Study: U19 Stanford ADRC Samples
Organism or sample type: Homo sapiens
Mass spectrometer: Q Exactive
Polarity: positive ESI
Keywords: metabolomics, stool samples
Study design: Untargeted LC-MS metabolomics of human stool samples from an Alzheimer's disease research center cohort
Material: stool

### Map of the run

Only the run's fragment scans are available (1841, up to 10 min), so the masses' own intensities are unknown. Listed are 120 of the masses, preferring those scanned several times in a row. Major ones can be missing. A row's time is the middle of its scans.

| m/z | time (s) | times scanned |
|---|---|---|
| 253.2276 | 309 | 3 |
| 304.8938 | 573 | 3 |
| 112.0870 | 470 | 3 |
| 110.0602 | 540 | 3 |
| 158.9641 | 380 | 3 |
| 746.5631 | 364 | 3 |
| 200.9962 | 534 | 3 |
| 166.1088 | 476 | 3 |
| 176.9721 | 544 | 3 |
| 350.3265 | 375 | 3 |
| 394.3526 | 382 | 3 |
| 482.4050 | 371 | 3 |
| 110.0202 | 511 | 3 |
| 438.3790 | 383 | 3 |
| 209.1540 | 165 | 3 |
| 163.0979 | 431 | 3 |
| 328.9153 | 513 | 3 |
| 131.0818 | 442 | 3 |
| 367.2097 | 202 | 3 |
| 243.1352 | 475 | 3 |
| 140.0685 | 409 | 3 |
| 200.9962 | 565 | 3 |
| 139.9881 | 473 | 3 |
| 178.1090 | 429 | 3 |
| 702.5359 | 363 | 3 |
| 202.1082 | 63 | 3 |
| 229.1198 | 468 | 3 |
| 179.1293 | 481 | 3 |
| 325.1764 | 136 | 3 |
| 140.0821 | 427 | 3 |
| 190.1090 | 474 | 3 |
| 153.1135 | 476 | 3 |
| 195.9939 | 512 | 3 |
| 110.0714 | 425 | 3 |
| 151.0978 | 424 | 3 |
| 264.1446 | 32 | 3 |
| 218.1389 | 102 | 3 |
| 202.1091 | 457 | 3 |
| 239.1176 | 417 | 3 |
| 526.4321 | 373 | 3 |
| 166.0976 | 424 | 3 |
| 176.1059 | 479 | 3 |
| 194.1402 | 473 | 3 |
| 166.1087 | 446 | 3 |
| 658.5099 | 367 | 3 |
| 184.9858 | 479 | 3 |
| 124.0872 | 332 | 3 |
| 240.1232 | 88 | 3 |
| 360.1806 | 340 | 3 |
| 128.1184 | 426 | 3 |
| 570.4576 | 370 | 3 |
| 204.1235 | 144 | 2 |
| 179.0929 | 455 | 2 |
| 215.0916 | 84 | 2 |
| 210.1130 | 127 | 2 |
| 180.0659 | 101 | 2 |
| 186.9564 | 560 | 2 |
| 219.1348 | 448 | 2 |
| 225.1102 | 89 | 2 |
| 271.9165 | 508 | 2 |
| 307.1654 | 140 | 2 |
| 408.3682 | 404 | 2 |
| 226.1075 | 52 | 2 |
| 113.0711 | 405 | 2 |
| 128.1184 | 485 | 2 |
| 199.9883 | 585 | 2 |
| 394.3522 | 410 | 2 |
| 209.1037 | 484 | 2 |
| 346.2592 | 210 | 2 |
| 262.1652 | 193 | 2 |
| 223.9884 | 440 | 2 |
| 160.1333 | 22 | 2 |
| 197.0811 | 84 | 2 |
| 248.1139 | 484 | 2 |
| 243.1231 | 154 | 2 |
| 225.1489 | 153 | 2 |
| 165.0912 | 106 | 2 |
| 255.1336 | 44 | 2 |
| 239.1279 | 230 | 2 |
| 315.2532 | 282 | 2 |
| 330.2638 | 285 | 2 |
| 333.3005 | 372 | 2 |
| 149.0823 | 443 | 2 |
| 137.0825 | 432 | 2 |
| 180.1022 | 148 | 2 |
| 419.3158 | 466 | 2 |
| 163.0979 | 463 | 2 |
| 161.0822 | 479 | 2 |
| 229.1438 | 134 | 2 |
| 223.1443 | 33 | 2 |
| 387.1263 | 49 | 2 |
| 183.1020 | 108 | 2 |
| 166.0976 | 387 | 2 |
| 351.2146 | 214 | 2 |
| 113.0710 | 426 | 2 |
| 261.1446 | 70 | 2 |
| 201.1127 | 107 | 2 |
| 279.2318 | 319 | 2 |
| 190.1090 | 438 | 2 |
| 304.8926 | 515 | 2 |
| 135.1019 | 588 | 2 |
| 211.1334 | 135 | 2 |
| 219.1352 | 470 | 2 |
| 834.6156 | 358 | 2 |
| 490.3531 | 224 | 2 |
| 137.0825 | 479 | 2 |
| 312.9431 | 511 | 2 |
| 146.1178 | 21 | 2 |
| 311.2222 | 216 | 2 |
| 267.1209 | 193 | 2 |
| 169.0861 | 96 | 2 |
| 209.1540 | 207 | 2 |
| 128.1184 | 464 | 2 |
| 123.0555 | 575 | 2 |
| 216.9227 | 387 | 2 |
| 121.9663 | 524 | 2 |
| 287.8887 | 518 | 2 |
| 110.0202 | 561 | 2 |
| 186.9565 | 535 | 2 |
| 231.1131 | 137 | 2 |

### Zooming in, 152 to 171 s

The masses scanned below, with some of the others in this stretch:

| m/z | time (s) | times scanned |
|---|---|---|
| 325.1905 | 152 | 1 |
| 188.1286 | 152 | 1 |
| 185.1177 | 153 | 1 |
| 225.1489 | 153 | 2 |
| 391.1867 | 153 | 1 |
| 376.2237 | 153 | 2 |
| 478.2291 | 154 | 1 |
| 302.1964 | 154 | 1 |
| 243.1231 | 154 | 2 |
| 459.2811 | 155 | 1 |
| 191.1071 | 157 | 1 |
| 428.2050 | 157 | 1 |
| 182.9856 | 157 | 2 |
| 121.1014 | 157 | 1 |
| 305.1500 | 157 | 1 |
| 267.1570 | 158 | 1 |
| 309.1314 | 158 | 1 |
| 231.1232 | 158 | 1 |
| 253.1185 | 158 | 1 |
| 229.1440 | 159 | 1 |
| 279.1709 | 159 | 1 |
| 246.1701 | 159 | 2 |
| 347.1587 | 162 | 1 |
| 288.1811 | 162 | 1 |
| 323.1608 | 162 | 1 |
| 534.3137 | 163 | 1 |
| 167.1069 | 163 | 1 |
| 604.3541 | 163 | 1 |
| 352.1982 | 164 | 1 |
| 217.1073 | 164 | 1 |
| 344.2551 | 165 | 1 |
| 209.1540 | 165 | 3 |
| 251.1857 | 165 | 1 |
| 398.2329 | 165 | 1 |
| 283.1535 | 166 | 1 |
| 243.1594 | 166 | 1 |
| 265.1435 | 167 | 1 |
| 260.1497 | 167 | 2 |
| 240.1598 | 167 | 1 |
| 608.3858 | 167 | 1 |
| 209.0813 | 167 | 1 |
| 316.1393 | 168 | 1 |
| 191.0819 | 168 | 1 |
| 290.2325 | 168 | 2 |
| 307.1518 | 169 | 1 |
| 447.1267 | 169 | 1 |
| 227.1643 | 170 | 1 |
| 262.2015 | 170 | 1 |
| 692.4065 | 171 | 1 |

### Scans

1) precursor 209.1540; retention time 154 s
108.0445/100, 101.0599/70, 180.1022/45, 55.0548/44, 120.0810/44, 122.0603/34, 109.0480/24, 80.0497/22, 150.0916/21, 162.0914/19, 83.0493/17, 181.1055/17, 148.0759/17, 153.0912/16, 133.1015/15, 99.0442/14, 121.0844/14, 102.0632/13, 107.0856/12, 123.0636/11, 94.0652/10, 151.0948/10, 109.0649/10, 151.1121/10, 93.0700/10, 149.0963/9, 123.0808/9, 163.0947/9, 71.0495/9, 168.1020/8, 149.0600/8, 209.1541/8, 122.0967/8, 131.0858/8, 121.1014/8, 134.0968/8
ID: Losses from the precursor: C4H8 to 153.0912. Fragments with one fitting formula: 150.0916 C9H12NO+, 133.1015 C10H13+, 101.0599 C5H9O2+, 83.0493 C5H7O+, 55.0548 C4H7+. No confident formula. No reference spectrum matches.

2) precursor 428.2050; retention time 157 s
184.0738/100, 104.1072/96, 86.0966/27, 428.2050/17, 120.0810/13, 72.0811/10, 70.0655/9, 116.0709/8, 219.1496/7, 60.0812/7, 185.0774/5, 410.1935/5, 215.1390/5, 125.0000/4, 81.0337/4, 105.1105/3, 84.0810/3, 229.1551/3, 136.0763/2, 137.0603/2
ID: Assigned ions: 184.0738 C5H15NO4P+, 120.0810 C8H10N+, 104.1072 C5H14NO+, 86.0966 C5H12N+, 72.0811 C4H10N+, 70.0655 C4H8N+. Probably LPC 9:1;O2, C17H34NO9P, as [M+H]+. Estimated probability 0.76.

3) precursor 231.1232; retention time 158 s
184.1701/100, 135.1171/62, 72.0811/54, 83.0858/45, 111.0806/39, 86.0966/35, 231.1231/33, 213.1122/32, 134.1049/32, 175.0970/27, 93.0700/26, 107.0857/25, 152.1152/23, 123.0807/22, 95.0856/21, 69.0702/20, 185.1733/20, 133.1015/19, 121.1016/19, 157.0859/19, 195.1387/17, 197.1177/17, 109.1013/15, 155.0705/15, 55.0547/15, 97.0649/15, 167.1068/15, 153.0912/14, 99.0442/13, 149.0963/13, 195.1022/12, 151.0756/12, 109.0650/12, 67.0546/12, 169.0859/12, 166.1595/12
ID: Losses from the precursor: H2O to 213.1122, 2 H2O to 195.1022, CH2O2 + H2O to 167.1068, C6H10O5 to 69.0702. Fragments with one fitting formula: 111.0806 C7H11O+, 93.0700 C7H9+, 86.0966 C5H12N+, 83.0858 C6H11+, 72.0811 C4H10N+. Often a marker: 86.0966 (leucine or isoleucine immonium); isomers are possible. No confident formula. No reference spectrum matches.

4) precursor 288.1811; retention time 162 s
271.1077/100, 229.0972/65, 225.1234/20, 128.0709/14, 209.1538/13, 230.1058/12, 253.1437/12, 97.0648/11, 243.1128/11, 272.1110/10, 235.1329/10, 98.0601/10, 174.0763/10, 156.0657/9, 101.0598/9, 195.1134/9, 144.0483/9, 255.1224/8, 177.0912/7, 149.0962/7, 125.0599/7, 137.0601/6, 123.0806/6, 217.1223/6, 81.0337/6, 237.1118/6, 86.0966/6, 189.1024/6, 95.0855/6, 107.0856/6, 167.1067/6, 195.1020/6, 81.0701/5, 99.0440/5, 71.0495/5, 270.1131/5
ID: Losses from the precursor: H2O + NH3 to 253.1437. The ion is C14H26NO5+. This scan alone may not settle the call. Some main peaks are unassigned, so the spectrum may be mixed.

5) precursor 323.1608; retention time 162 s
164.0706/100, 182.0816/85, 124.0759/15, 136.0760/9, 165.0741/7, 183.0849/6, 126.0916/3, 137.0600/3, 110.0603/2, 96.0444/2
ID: Peaks explained: 182.0816 C9H12NO3+, 164.0706 C9H10NO2+. Ion formula probably C16H23N2O5+. Estimated probability 0.51.

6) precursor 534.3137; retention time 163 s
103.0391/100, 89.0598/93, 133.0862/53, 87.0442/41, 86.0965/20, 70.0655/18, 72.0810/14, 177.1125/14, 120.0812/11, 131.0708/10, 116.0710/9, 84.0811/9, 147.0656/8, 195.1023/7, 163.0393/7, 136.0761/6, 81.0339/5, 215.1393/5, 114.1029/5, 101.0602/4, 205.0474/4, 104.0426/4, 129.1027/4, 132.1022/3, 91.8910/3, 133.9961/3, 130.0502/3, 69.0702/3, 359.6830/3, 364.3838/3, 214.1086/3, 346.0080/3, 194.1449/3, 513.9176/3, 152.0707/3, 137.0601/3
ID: Fragments: 133.0862 C6H13O3+, 103.0391 C4H7O3+, 89.0598 C4H9O2+, 87.0442 C4H7O2+. Ion formula probably C22H48NO13+. Estimated probability 0.54.

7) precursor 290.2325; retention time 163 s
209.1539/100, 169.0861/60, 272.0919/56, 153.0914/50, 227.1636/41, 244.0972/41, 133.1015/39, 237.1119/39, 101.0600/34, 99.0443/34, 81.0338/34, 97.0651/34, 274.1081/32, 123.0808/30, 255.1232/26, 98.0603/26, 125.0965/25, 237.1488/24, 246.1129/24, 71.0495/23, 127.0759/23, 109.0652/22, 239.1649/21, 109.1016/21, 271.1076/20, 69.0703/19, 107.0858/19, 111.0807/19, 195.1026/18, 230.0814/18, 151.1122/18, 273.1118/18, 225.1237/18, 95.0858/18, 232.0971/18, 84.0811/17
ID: Fragments: 227.1636 C13H23O3+, 209.1539 C13H21O2+, 153.0914 C9H13O2+, 133.1015 C10H13+, 101.0600 C5H9O2+, 99.0443 C5H7O2+. Ion formula probably C15H32NO4+. Estimated probability 0.79.

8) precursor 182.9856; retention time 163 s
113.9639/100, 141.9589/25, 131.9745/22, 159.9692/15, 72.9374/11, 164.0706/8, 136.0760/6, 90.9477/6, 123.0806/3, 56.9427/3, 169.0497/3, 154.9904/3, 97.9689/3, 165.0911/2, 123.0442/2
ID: Reads as inorganic or metal-containing ion. Estimated probability 0.80.

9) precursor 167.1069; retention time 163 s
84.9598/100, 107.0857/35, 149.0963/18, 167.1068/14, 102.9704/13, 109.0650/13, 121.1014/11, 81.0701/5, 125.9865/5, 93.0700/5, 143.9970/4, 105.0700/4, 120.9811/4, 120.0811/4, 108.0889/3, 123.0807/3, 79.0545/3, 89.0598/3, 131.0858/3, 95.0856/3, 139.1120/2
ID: Losses from the precursor: H2O to 149.0963, CH2O2 to 121.1014, C2H4O2 to 107.0857. Assigned ions: 149.0963 C10H13O+, 107.0857 C8H11+. C10H15O2+; most likely C10H14O2 as [M+H]+. No structure assigned. Some main peaks are unassigned, so the spectrum may be mixed.

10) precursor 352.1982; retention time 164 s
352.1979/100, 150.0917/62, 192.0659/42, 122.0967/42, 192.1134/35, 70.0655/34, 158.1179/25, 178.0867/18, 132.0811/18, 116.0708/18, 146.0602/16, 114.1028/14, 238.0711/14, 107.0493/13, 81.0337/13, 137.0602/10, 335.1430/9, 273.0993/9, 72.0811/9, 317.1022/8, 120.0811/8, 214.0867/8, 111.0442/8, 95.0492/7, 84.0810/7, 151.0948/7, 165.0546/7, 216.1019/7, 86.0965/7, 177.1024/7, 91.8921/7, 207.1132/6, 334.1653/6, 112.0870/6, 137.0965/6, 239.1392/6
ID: Ion formula probably C16H26N5O4+. Estimated probability 0.58.

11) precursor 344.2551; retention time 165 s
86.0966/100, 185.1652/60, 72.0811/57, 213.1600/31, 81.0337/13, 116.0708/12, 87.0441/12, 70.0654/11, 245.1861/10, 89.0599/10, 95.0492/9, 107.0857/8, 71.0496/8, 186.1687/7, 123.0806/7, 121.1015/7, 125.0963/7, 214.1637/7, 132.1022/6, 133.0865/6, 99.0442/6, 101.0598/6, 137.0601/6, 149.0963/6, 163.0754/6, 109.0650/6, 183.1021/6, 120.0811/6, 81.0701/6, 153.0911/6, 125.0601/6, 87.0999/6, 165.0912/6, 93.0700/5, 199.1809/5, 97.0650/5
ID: C17H34N3O4+; most likely C17H33N3O4 as [M+H]+. No structure assigned. Estimated probability 0.93.
Possible structures for C17H33N3O4 [M+H]+ (probability):
  6% Val-Ile-Ile, CCC(C)C(NC(=O)C(NC(=O)C(N)C(C)C)C(C)CC)C(=O)O
  4% Val-Ile-Leu, CCC(C)C(NC(=O)C(N)C(C)C)C(=O)NC(CC(C)C)C(=O)O
  3% Val-Leu-Ile, CCC(C)C(NC(=O)C(CC(C)C)NC(=O)C(N)C(C)C)C(=O)O
  87% other

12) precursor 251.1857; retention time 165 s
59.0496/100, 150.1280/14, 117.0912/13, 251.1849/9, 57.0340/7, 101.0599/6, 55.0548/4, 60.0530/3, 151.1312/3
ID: Fragments: 117.0912 C6H13O2+, 101.0599 C5H9O2+, 59.0496 C3H7O+, 57.0340 C3H5O+. Tentatively Tetrapropylene glycol, CC(O)COC(C)COC(C)COC(C)CO (C12H26O5, [M+H]+). Estimated probability 0.51. Class: Organooxygen compounds.
Possible structures for C12H26O5 [M+H]+ (probability):
  51% Tetrapropylene glycol, CC(O)COC(C)COC(C)COC(C)CO
  7% CC(O)COCC(C)OC(C)COCC(C)O
  6% 1-[2-[2-(2-hydroxypropoxy)propoxy]propoxy]propan-2-ol, CC(O)COCC(C)OCC(C)OCC(C)O
  4% 3-[3-[3-(3-hydroxypropoxy)propoxy]propoxy]propan-1-ol, OCCCOCCCOCCCOCCCO
  32% other

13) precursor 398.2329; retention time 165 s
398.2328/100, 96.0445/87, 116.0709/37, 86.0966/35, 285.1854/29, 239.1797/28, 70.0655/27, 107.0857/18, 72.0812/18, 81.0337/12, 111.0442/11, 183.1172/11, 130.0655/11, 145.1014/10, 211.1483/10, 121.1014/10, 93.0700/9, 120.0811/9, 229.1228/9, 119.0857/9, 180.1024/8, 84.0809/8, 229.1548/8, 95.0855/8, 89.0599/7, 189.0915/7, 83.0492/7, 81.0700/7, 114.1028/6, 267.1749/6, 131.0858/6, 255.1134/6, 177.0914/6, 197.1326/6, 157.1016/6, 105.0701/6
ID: Assigned ions: 285.1854 C19H25O2+, 116.0709 C5H10NO2+, 96.0445 C5H6NO+, 86.0966 C5H12N+. Ion formula probably C24H32NO4+. Estimated probability 0.56.

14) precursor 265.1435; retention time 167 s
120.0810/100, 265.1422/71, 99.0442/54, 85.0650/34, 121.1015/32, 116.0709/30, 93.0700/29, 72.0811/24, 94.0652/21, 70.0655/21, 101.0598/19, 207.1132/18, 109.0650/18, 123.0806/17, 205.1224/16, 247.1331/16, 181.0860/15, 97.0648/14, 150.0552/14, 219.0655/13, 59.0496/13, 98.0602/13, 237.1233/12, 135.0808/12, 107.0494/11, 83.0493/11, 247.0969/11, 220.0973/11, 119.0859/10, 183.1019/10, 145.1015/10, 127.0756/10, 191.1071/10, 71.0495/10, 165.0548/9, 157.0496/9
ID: Losses from the precursor: H2O to 247.1331, C2H4O2 to 205.1224, C6H10O4 to 119.0859. Fragments with one fitting formula: 121.1015 C9H13+, 120.0810 C8H10N+, 116.0709 C5H10NO2+, 99.0442 C5H7O2+, 85.0650 C5H9O+. Often a marker: 120.0810 (phenylalanine immonium); isomers are possible. No confident formula. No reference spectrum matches.

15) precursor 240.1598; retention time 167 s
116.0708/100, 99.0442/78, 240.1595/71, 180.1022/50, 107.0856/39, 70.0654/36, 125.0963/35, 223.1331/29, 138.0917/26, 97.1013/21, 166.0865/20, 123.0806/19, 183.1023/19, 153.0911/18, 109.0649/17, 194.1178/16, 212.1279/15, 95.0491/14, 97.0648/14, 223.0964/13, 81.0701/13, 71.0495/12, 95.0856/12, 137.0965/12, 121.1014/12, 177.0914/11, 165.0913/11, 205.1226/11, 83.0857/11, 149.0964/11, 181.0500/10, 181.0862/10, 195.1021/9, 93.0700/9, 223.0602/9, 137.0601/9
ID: Fragment formulas: 180.1022 C10H14NO2+, 116.0708 C5H10NO2+, 99.0442 C5H7O2+. The ion is C13H22NO3+. Estimated probability 1.00.

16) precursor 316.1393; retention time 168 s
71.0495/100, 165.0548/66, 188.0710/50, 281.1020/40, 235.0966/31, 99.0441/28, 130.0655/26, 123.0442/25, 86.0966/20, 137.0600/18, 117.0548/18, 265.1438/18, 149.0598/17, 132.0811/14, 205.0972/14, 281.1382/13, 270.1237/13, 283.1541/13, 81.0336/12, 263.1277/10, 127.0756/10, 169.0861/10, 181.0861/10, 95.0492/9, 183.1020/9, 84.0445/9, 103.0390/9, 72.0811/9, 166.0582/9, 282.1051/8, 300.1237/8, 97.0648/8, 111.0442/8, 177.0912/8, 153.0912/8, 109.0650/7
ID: Assigned ions: 165.0548 C9H9O3+, 71.0495 C4H7O+. The ion is C14H22NO7+. Estimated probability 0.90.

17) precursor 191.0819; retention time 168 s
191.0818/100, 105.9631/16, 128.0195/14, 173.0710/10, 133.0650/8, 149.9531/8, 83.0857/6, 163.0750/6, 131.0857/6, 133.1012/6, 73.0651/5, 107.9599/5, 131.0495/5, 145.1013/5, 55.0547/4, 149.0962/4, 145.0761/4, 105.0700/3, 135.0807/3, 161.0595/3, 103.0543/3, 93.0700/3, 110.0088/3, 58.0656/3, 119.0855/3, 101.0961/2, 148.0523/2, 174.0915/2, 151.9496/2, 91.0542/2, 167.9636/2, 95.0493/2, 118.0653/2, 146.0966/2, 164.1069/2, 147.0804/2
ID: Losses from the precursor: H2O to 173.0710, CH2O2 to 145.0761. Assigned ions: 173.0710 C10H9N2O+, 133.0650 C9H9O+, 131.0495 C9H7O+, 55.0547 C4H7+. Ion formula probably C10H11N2O2+.

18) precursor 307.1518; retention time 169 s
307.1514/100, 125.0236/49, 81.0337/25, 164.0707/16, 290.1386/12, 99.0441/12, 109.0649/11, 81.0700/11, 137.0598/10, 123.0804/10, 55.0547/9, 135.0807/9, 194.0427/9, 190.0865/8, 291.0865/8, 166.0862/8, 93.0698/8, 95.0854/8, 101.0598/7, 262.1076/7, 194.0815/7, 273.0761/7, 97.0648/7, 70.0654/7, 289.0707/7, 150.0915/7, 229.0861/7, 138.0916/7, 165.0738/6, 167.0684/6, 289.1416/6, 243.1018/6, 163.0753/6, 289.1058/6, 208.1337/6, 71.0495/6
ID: Losses from the precursor: H2O to 289.1416. Fragments with one fitting formula: 125.0236 C6H5O3+, 109.0649 C7H9O+, 99.0441 C5H7O2+, 81.0700 C6H9+, 81.0337 C5H5O+. No confident formula. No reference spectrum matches.

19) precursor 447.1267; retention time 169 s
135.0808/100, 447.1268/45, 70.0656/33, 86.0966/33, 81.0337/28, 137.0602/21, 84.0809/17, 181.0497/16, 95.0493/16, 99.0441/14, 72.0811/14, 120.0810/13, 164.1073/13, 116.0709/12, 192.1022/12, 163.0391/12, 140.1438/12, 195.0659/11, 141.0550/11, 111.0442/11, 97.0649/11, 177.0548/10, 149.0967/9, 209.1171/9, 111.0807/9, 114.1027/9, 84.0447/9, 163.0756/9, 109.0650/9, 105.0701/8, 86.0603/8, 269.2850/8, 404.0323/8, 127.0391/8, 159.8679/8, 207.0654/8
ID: Fragments with one fitting formula: 137.0602 C8H9O2+, 135.0808 C9H11O+, 86.0966 C5H12N+, 81.0337 C5H5O+, 70.0656 C4H8N+. Often a marker: 86.0966 (leucine or isoleucine immonium), 70.0656 (proline immonium); isomers are possible. Ranked ion formulas (unconfirmed): C17H23N2O12+ 0.18. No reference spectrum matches.

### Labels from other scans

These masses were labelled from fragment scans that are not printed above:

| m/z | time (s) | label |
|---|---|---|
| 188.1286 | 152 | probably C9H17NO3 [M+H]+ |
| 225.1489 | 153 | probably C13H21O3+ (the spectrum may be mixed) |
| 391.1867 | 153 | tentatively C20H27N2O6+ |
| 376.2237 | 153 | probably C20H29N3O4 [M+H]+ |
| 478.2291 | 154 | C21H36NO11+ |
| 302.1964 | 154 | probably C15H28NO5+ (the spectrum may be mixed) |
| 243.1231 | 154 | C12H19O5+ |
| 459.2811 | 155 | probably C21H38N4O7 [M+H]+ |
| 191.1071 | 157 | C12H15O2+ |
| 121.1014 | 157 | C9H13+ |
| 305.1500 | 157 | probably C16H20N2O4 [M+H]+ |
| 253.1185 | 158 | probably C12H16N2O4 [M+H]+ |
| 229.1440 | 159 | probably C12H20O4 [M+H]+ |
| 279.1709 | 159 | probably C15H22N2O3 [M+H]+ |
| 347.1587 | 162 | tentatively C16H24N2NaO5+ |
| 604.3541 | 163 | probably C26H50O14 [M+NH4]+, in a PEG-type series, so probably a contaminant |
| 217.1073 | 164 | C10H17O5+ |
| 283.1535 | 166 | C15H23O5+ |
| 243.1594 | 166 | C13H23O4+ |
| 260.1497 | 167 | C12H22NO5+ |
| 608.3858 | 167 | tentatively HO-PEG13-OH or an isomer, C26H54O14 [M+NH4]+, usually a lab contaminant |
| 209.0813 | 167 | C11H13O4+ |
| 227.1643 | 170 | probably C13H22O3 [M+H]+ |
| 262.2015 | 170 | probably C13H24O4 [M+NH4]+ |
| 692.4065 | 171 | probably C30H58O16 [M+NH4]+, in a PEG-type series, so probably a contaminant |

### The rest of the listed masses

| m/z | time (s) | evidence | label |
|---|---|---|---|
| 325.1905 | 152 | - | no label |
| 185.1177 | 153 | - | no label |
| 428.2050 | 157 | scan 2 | likely LPC 9:1;O2, C17H34NO9P [M+H]+ |
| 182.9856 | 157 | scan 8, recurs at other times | probably an inorganic or metal-containing ion (perhaps background, or a peak's tail) |
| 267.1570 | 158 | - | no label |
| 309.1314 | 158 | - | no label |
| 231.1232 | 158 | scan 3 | no label |
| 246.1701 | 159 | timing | probably [M+NH4]+ of the molecule that gives 229.1440 (C12H20O4) |
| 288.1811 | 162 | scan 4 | probably C14H26NO5+ (the spectrum may be mixed) |
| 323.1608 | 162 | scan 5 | tentatively C16H23N2O5+ |
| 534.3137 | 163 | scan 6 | tentatively C22H48NO13+ |
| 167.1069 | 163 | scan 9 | probably C10H14O2 [M+H]+ (the spectrum may be mixed) |
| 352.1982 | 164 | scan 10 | tentatively C16H26N5O4+ |
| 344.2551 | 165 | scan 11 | probably C17H33N3O4 [M+H]+ |
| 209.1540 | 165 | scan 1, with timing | probably [M+H-H2O]+ of the molecule that gives 227.1643 (C13H22O3) |
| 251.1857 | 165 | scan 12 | tentatively Tetrapropylene glycol, C12H26O5 [M+H]+, usually a lab contaminant |
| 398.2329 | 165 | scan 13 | tentatively C24H32NO4+ |
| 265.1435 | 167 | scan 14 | no label |
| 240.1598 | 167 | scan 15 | C13H22NO3+ |
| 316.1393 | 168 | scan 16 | C14H22NO7+ |
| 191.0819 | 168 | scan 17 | tentatively C10H11N2O2+ |
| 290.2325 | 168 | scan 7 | tentatively C15H32NO4+ |
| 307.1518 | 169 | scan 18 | no label |
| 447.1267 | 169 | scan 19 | no label |

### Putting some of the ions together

- At 159 s, 2 masses probably come from one molecule, C12H20O4: 229.1440 [M+H]+ and 246.1701 [M+NH4]+.
- At 170 s, 2 masses probably come from one molecule, C13H22O3: 227.1643 [M+H]+ and 209.1540 [M+H-H2O]+.